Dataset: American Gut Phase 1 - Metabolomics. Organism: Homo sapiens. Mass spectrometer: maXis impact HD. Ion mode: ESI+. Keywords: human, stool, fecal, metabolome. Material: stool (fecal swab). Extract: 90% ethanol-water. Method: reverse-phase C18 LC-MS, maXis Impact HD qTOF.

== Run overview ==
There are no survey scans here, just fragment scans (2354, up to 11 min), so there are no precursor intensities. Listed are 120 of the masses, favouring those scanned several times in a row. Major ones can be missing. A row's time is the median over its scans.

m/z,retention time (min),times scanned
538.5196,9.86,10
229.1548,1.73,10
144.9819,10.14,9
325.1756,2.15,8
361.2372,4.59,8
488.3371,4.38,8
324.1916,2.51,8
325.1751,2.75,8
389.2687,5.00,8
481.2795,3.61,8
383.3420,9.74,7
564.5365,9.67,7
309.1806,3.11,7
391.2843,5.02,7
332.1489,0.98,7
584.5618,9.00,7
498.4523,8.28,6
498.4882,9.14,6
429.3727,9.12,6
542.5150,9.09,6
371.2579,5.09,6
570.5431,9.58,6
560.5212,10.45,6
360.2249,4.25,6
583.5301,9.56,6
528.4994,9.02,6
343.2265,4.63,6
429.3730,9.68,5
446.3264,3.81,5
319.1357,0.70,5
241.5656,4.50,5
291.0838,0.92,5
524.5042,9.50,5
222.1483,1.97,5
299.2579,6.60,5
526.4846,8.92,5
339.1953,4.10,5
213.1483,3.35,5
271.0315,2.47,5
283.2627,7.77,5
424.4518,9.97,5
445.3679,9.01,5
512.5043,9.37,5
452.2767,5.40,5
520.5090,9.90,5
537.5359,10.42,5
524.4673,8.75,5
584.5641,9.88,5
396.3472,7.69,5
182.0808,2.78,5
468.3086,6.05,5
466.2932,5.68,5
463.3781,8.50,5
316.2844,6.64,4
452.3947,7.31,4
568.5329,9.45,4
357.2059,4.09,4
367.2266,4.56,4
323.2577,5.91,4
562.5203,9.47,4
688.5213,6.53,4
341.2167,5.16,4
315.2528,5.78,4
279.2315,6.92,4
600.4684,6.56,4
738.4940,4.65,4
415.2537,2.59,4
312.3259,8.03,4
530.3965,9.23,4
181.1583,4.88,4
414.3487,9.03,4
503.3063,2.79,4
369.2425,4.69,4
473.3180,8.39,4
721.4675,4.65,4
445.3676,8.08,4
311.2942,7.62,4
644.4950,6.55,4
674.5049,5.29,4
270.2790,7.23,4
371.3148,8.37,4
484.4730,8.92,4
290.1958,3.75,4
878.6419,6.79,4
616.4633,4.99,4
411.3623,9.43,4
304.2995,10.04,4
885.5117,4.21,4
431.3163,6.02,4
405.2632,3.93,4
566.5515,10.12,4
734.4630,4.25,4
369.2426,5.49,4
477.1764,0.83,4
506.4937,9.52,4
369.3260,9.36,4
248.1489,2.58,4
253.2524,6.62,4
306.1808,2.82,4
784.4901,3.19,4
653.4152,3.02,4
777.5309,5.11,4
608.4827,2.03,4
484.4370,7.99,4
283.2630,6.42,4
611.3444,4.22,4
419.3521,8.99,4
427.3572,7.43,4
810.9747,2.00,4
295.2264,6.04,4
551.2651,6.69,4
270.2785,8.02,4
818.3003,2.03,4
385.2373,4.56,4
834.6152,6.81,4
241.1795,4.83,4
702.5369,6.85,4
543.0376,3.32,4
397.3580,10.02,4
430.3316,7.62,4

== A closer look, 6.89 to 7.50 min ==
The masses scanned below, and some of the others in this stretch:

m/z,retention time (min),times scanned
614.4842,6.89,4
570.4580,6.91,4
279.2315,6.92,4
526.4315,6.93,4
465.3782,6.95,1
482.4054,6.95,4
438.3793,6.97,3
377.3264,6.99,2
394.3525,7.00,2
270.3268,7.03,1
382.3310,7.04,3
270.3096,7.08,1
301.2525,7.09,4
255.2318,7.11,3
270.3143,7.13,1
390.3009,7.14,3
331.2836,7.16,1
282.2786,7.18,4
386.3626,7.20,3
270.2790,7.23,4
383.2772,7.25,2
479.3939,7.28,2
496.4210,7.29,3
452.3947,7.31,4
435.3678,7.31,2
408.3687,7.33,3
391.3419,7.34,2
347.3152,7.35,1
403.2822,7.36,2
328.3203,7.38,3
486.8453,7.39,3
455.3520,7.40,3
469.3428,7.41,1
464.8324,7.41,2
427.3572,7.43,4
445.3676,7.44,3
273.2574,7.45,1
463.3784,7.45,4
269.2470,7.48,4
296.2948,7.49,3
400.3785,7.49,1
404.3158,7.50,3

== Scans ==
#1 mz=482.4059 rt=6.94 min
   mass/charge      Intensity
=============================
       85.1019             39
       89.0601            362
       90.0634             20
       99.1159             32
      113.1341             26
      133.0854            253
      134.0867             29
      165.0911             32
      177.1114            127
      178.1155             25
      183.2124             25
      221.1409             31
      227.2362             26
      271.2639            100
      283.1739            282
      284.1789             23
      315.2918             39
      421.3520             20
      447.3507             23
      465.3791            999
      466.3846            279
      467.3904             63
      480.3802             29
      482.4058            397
Ion C25H56NO7+, likely [M+NH4]+ of C25H52O7; structure open. Likely class: Organooxygen compounds.
Chance of each structure for C25H52O7 [M+NH4]+: CCCCCCCCCCCCCOCCOCCOCCOCCOCCOCCO (0.33) | CC(C)CCCCCCCCCCOCCOCCOCCOCCOCCOCCO (0.15) | other (0.52)
Peak assignments: m/z 283.1739 C12H27O7+ | m/z 465.3791 C25H53O7+ loss of NH3 | m/z 482.4058 C25H56NO7+ (precursor)

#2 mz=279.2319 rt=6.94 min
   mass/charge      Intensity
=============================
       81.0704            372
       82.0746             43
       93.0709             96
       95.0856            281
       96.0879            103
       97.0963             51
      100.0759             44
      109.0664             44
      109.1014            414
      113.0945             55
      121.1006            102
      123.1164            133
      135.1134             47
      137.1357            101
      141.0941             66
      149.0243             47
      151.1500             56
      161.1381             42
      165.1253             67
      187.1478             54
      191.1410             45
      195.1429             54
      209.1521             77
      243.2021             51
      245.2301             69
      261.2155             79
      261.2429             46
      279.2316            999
Composition C18H31O2+; not identified further.

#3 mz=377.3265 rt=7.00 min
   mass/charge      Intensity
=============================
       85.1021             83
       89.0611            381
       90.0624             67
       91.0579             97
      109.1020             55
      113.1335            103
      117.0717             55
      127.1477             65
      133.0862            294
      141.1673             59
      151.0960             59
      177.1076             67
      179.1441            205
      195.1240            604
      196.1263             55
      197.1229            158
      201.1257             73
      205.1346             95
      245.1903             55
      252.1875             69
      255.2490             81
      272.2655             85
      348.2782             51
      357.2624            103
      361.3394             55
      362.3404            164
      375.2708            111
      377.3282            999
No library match. Formula: undetermined. Low-mass fragments fit 133.0862 C6H13O3+, 127.1477 C9H19+. Commonly read as 133.0862 (polyethylene glycol unit), though other structures fit.

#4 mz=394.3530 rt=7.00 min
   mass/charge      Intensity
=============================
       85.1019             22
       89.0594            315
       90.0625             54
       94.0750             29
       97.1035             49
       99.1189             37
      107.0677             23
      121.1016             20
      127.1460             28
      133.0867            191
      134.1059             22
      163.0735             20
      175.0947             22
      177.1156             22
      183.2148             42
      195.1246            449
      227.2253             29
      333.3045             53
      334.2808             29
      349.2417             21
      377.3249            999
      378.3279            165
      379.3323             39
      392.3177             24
Ion C21H48NO5+, likely [M+NH4]+ of C21H44O5; structure open. Likely class: Organooxygen compounds. This scan alone may not settle the call.
Chance of each structure for C21H44O5 [M+NH4]+: 2-[2-[2-(2-tridecoxyethoxy)ethoxy]ethoxy]ethanol, CCCCCCCCCCCCCOCCOCCOCCOCCO (0.21) | 2-[2-[2-[2-(11-methyldodecoxy)ethoxy]ethoxy]ethoxy]ethanol, CC(C)CCCCCCCCCCOCCOCCOCCOCCO (0.09) | CCCCCCCCCC(C)CCOCCOCCOCCOCCO (in silico) (0.03) | other (0.67)
Peak assignments: m/z 377.3249 C21H45O5+ loss of NH3

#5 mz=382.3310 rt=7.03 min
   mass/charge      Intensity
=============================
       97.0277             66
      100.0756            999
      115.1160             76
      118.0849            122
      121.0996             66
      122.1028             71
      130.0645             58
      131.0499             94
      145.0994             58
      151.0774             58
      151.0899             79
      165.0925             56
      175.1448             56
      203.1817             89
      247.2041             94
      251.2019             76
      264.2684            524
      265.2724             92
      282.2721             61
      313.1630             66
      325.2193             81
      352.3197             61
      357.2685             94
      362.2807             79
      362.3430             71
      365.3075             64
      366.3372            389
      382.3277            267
Ion C23H44NO3+, likely [M+H]+ of C23H43NO3; structure open.
Peak assignments: m/z 97.0277 C5H5O2+ | m/z 100.0756 C5H10NO+ | m/z 130.0645 C9H8N+ | m/z 131.0499 C9H7O+ | m/z 264.2684 C18H34N+ | m/z 352.3197 C22H42NO2+ loss of CH2O | m/z 382.3277 C23H44NO3+ (precursor)

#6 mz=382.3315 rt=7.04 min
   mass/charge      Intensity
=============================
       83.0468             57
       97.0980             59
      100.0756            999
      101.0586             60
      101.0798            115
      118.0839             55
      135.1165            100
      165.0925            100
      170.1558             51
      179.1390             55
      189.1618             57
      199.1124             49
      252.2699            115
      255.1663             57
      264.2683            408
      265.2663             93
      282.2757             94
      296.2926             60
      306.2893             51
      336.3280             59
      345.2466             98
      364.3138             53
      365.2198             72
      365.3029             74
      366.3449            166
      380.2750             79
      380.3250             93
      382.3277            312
Ion C23H44NO3+, likely [M+H]+ of C23H43NO3; structure open.
Peak assignments: m/z 100.0756 C5H10NO+ | m/z 101.0586 C5H9O2+ | m/z 135.1165 C10H15+ | m/z 264.2683 C18H34N+ | m/z 365.3029 C23H41O3+ loss of NH3

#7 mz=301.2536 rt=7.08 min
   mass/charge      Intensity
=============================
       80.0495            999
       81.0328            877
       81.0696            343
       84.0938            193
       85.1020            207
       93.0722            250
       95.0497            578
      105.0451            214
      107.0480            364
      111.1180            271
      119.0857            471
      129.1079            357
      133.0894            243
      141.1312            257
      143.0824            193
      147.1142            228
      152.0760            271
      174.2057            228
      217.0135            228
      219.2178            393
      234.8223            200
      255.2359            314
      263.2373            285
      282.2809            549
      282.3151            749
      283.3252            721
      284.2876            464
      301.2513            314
Composition C21H33O+; not identified further. This scan alone may not settle the call. Much of the strong signal is not assigned to this ion.

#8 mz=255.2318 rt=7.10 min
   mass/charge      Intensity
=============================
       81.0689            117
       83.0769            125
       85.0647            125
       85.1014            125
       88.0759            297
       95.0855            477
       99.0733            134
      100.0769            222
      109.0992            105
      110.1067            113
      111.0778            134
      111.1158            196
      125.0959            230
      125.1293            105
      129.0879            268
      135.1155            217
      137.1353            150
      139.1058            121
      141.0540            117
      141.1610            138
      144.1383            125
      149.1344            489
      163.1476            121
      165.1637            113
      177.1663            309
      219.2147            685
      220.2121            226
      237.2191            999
Composition C16H31O2+; not identified further. Much of the strong signal is not assigned to this ion.

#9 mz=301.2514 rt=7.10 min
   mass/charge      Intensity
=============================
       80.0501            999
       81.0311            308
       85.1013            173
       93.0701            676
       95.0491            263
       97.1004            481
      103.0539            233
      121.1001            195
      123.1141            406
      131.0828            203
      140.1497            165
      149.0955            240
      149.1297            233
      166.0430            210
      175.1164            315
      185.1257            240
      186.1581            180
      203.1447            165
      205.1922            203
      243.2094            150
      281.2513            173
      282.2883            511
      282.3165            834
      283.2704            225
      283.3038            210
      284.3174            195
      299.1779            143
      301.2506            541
Composition C21H33O+; not identified further. This scan alone may not settle the call. Much of the strong signal is not assigned to this ion.

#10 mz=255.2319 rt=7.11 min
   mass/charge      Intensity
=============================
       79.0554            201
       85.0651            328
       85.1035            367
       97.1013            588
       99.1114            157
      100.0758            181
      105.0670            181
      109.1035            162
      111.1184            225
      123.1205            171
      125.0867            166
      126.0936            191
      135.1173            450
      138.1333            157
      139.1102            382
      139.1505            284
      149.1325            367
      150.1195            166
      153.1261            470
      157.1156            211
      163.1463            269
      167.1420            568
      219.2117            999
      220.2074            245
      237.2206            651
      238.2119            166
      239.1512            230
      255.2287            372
Composition C16H31O2+; not identified further. Much of the strong signal is not assigned to this ion.

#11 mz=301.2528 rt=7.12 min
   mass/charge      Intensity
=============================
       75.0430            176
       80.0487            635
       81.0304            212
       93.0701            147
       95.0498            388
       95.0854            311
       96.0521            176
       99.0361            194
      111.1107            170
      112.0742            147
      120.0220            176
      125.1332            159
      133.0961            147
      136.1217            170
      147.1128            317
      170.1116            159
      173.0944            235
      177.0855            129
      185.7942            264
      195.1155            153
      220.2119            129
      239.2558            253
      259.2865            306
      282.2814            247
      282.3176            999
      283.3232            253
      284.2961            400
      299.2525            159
Ion formula probably C21H33O+. This scan alone may not settle the call. Much of the strong signal is not assigned to this ion.

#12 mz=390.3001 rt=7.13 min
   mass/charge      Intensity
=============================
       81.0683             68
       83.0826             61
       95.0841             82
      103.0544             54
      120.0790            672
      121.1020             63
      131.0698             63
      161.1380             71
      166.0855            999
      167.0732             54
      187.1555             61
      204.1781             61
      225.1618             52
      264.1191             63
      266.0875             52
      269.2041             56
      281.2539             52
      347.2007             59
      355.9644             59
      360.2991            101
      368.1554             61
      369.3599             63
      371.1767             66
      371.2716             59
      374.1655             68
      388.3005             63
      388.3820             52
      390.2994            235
Tentatively Phe-C15:0, CCCCCCCCCCCCCCC(=O)NC(Cc1ccccc1)C(=O)O or a related isomer (C24H39NO3, [M+H]+).
Chance of each structure for C24H39NO3 [M+H]+: Phe-C15:0, CCCCCCCCCCCCCCC(=O)NC(Cc1ccccc1)C(=O)O (0.11) | other (0.89)
Peak assignments: m/z 103.0544 C8H7+ | m/z 131.0698 C6H11O3+ | m/z 166.0855 C9H12NO2+ | m/z 390.2994 C24H40NO3+ (precursor)

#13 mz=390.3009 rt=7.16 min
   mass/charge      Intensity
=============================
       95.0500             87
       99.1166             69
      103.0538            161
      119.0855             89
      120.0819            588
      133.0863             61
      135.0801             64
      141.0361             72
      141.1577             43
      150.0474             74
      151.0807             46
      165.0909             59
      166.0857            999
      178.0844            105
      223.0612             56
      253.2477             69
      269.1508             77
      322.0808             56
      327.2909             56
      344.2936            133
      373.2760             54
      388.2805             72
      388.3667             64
Composition C24H40NO3+; not identified further. Likely class: Carboxylic acids and derivatives.
Peak assignments: m/z 95.0500 C6H7O+ | m/z 99.1166 C7H15+ | m/z 103.0538 C8H7+ | m/z 119.0855 C9H11+ | m/z 135.0801 C9H11O+ | m/z 165.0909 C10H13O2+ | m/z 166.0857 C9H12NO2+ | m/z 344.2936 C23H38NO+ loss of CH2O2

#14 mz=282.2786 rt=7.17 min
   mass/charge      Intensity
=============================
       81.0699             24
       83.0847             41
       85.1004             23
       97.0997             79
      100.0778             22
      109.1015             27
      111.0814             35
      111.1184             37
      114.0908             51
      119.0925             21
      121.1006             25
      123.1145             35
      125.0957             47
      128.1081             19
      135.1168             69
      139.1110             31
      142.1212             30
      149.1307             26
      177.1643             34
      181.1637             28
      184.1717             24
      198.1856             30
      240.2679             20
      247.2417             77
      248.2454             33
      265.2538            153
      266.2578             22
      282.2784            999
Composition C18H36NO+; not identified further. This scan alone may not settle the call.

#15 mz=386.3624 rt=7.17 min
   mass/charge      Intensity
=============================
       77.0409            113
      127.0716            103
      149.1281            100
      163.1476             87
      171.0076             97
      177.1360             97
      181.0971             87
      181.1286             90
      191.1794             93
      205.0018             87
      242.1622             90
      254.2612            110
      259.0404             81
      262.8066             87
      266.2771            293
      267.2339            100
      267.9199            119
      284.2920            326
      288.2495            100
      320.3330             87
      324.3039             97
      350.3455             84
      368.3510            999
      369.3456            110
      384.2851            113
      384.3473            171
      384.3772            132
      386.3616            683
Tentatively the lipid Cer 23:0;O2 (C23H47NO3, [M+H]+).

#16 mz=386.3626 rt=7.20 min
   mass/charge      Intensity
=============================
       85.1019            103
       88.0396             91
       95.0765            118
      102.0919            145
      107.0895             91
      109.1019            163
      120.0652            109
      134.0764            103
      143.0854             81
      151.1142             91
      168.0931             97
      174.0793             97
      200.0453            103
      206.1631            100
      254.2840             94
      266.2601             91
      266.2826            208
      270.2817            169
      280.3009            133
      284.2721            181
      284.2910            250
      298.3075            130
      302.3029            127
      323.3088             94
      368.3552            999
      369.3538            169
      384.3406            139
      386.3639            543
Ion formula probably C23H48NO3+.

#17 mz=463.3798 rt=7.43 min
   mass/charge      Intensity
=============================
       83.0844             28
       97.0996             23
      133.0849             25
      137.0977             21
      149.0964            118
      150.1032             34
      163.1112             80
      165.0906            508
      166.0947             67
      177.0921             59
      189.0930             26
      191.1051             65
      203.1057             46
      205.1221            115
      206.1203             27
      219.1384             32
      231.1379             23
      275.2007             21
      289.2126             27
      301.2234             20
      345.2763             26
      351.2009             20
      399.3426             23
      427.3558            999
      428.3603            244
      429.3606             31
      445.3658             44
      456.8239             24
Tentatively Cc1c(C)c2c(c(C)c1O)CCC(C)(CCCC(C)CCCC(C)(O)CCCC(C)(C)O)O2 or a related isomer (C29H50O4, [M+H]+). Likely class: Prenol lipids.
Chance of each structure for C29H50O4 [M+H]+: Cc1c(C)c2c(c(C)c1O)CCC(C)(CCCC(C)CCCC(C)(O)CCCC(C)(C)O)O2 (0.37) | CC1=C(C)C(=O)C(CCC(C)(O)CCCC(C)CCCC(C)CCCC(C)(C)O)=C(C)C1=O (0.10) | Cc1c(C)c2c(c(C)c1O)CCC(C)(CCCC(C)CC(O)CC(C)CCCC(C)(C)O)O2 (0.09) | Cc1c(C)c2c(c(C)c1O)CC(O)C(C)(CCCC(C)CCCC(C)CCCC(C)CO)O2 (in silico) (0.04) | other (0.40)
Peak assignments: m/z 149.0964 C10H13O+ | m/z 163.1112 C11H15O+ | m/z 165.0906 C10H13O2+ | m/z 203.1057 C13H15O2+ | m/z 205.1221 C13H17O2+ | m/z 427.3558 C29H47O2+ loss of 2 H2O | m/z 445.3658 C29H49O3+ loss of H2O

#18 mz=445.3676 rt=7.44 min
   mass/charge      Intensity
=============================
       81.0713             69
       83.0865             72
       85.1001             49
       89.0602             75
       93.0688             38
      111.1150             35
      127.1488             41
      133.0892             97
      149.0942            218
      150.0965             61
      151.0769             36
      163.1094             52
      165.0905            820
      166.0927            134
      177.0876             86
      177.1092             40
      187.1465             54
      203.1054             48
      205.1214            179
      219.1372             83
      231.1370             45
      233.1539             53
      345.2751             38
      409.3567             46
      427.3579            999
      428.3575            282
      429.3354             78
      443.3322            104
Appears at about the same time as scan 17, and the two masses fit one molecule, C29H50O4, as [M+H]+ there and [M+H-H2O]+ here. That would make the ion C29H49O3+.
Peak assignments: m/z 85.1001 C6H13+ | m/z 127.1488 C9H19+ | m/z 165.0905 C10H13O2+ | m/z 205.1214 C13H17O2+ | m/z 219.1372 C14H19O2+ | m/z 231.1370 C15H19O2+ | m/z 233.1539 C15H21O2+ | m/z 427.3579 C29H47O2+ loss of H2O | m/z 429.3354 C28H45O3+ loss of CH4

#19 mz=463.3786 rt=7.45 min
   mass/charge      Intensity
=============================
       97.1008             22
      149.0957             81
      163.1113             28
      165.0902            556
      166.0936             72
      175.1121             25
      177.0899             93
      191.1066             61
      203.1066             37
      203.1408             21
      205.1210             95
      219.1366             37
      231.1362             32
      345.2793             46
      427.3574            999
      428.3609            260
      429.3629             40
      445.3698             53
Tentatively Cc1c(C)c2c(c(C)c1O)CCC(C)(CCCC(C)CCCC(C)(O)CCCC(C)(C)O)O2 or a related isomer (C29H50O4, [M+H]+).
Chance of each structure for C29H50O4 [M+H]+: Cc1c(C)c2c(c(C)c1O)CCC(C)(CCCC(C)CCCC(C)(O)CCCC(C)(C)O)O2 (0.37) | CC1=C(C)C(=O)C(CCC(C)(O)CCCC(C)CCCC(C)CCCC(C)(C)O)=C(C)C1=O (0.10) | Cc1c(C)c2c(c(C)c1O)CCC(C)(CCCC(C)CC(O)CC(C)CCCC(C)(C)O)O2 (0.09) | Cc1c(C)c2c(c(C)c1O)CC(O)C(C)(CCCC(C)CCCC(C)CCCC(C)CO)O2 (in silico) (0.04) | other (0.40)
Peak assignments: m/z 149.0957 C10H13O+ | m/z 165.0902 C10H13O2+ | m/z 177.0899 C11H13O2+ | m/z 191.1066 C12H15O2+ | m/z 345.2793 C23H37O2+ | m/z 427.3574 C29H47O2+ loss of 2 H2O

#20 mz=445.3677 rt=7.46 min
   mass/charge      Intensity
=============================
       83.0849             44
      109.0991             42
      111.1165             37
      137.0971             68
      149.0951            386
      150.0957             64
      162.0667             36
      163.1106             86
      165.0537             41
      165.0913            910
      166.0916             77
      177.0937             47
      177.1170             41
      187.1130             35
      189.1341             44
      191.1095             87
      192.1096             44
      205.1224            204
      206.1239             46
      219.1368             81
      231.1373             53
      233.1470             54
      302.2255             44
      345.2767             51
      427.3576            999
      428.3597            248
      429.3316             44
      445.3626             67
Appears at about the same time as scan 17, and together they fit one molecule, C29H50O4, as [M+H]+ there and [M+H-H2O]+ here. That would make the ion C29H49O3+.
Peak assignments: m/z 83.0849 C6H11+ | m/z 149.0951 C10H13O+ | m/z 163.1106 C11H15O+ | m/z 165.0537 C9H9O3+ | m/z 165.0913 C10H13O2+ | m/z 205.1224 C13H17O2+ | m/z 219.1368 C14H19O2+ | m/z 231.1373 C15H19O2+ | m/z 427.3576 C29H47O2+ loss of H2O | m/z 445.3626 C29H49O3+ (precursor)

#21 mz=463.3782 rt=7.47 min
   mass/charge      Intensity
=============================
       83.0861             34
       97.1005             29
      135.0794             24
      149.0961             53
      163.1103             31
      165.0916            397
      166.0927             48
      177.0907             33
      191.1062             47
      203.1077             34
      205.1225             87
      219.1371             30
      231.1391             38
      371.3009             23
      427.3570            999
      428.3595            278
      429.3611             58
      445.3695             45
Tentatively Cc1c(C)c2c(c(C)c1O)CCC(C)(CCCC(C)CCCC(C)(O)CCCC(C)(C)O)O2 or a related isomer (C29H50O4, [M+H]+). Likely class: Prenol lipids.
Chance of each structure for C29H50O4 [M+H]+: Cc1c(C)c2c(c(C)c1O)CCC(C)(CCCC(C)CCCC(C)(O)CCCC(C)(C)O)O2 (0.37) | CC1=C(C)C(=O)C(CCC(C)(O)CCCC(C)CCCC(C)CCCC(C)(C)O)=C(C)C1=O (0.10) | Cc1c(C)c2c(c(C)c1O)CCC(C)(CCCC(C)CC(O)CC(C)CCCC(C)(C)O)O2 (0.09) | Cc1c(C)c2c(c(C)c1O)CC(O)C(C)(CCCC(C)CCCC(C)CCCC(C)CO)O2 (in silico) (0.04) | other (0.40)
Peak assignments: m/z 149.0961 C10H13O+ | m/z 165.0916 C10H13O2+ | m/z 191.1062 C12H15O2+ | m/z 205.1225 C13H17O2+ | m/z 427.3570 C29H47O2+ loss of 2 H2O

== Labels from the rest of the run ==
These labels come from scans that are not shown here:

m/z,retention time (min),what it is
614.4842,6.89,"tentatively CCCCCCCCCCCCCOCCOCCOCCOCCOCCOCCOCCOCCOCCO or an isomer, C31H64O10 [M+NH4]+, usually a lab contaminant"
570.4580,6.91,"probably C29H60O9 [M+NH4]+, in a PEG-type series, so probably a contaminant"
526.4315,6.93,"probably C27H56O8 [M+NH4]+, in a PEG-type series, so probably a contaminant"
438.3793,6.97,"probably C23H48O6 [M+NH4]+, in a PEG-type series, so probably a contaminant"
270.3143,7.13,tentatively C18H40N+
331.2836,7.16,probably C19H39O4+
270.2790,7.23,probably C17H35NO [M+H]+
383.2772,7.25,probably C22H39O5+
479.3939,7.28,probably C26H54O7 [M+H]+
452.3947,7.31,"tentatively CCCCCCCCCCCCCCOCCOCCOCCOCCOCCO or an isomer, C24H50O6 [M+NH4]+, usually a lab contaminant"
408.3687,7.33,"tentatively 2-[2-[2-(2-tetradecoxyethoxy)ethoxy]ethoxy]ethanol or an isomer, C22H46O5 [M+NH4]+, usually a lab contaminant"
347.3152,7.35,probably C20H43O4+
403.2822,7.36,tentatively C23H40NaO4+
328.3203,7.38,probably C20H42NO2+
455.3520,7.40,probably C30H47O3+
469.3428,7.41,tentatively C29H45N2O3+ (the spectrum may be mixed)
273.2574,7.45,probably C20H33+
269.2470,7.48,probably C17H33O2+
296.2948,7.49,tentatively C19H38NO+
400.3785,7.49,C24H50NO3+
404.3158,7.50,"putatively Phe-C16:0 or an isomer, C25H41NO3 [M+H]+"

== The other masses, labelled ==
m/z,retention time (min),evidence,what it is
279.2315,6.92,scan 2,probably C18H31O2+
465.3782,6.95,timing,"probably [M+H]+ of the molecule that gives 482.4054 (C25H52O7), in a PEG-type series, so probably a contaminant"
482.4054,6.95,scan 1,"probably C25H52O7 [M+NH4]+, in a PEG-type series, so probably a contaminant"
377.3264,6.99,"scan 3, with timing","probably [M+H]+ of the molecule that gives 394.3525 (C21H44O5), in a PEG-type series, so probably a contaminant"
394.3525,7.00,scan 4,"probably C21H44O5 [M+NH4]+, in a PEG-type series, so probably a contaminant"
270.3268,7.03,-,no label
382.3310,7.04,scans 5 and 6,probably C23H43NO3 [M+H]+
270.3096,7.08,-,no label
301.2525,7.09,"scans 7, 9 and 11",probably C21H33O+ (the spectrum may be mixed)
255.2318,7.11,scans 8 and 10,probably C16H31O2+ (the spectrum may be mixed)
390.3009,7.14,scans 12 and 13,"tentatively Phe-C15:0 or an isomer, C24H39NO3 [M+H]+"
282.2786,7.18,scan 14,probably C18H36NO+
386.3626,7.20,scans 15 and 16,"tentatively Cer 23:0;O2, C23H47NO3 [M+H]+"
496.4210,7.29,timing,probably [M+NH4]+ of the molecule that gives 479.3939 (C26H54O7)
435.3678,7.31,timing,"probably [M+H]+ of the molecule that gives 452.3947 (tentatively CCCCCCCCCCCCCCOCCOCCOCCOCCOCCO or an isomer), usually a lab contaminant"
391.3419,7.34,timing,"probably [M+H]+ of the molecule that gives 408.3687 (C22H46O5), usually a lab contaminant"
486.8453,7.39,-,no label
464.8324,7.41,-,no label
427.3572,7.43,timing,probably [M+H-2H2O]+ of the molecule that gives 463.3784 (C29H50O4)
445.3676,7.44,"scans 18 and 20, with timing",probably [M+H-H2O]+ of the molecule that gives 463.3784 (C29H50O4)
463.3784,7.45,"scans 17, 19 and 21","tentatively Cc1c(C)c2c(c(C)c1O)CCC(C)(CCCC(C)CCCC(C)(O)CCCC(C)(C)O)O2 or an isomer, C29H50O4 [M+H]+"

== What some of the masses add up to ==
- At 6.95 min, 2 masses probably come from one molecule, C25H52O7, in a PEG-type series, so probably a contaminant: 482.4054 [M+NH4]+ and 465.3782 [M+H]+.
- At 7.00 min, 2 masses probably come from one molecule, C21H44O5, in a PEG-type series, so probably a contaminant: 394.3525 [M+NH4]+ and 377.3264 [M+H]+.
- At 7.28 min, 2 masses probably come from one molecule, C26H54O7: 479.3939 [M+H]+ and 496.4210 [M+NH4]+.
- At 7.31 min, 2 masses probably come from one molecule, tentatively CCCCCCCCCCCCCCOCCOCCOCCOCCOCCO or an isomer (C24H50O6), usually a lab contaminant: 452.3947 [M+NH4]+ and 435.3678 [M+H]+.
- At 7.33 min, 2 masses probably come from one molecule, tentatively 2-[2-[2-(2-tetradecoxyethoxy)ethoxy]ethoxy]ethanol or an isomer (C22H46O5), usually a lab contaminant: 408.3687 [M+NH4]+ and 391.3419 [M+H]+.
- At 7.45 min, 3 masses probably come from one molecule, tentatively Cc1c(C)c2c(c(C)c1O)CCC(C)(CCCC(C)CCCC(C)(O)CCCC(C)(C)O)O2 or an isomer (C29H50O4): 463.3784 [M+H]+, 445.3676 [M+H-H2O]+ and 427.3572 [M+H-2H2O]+.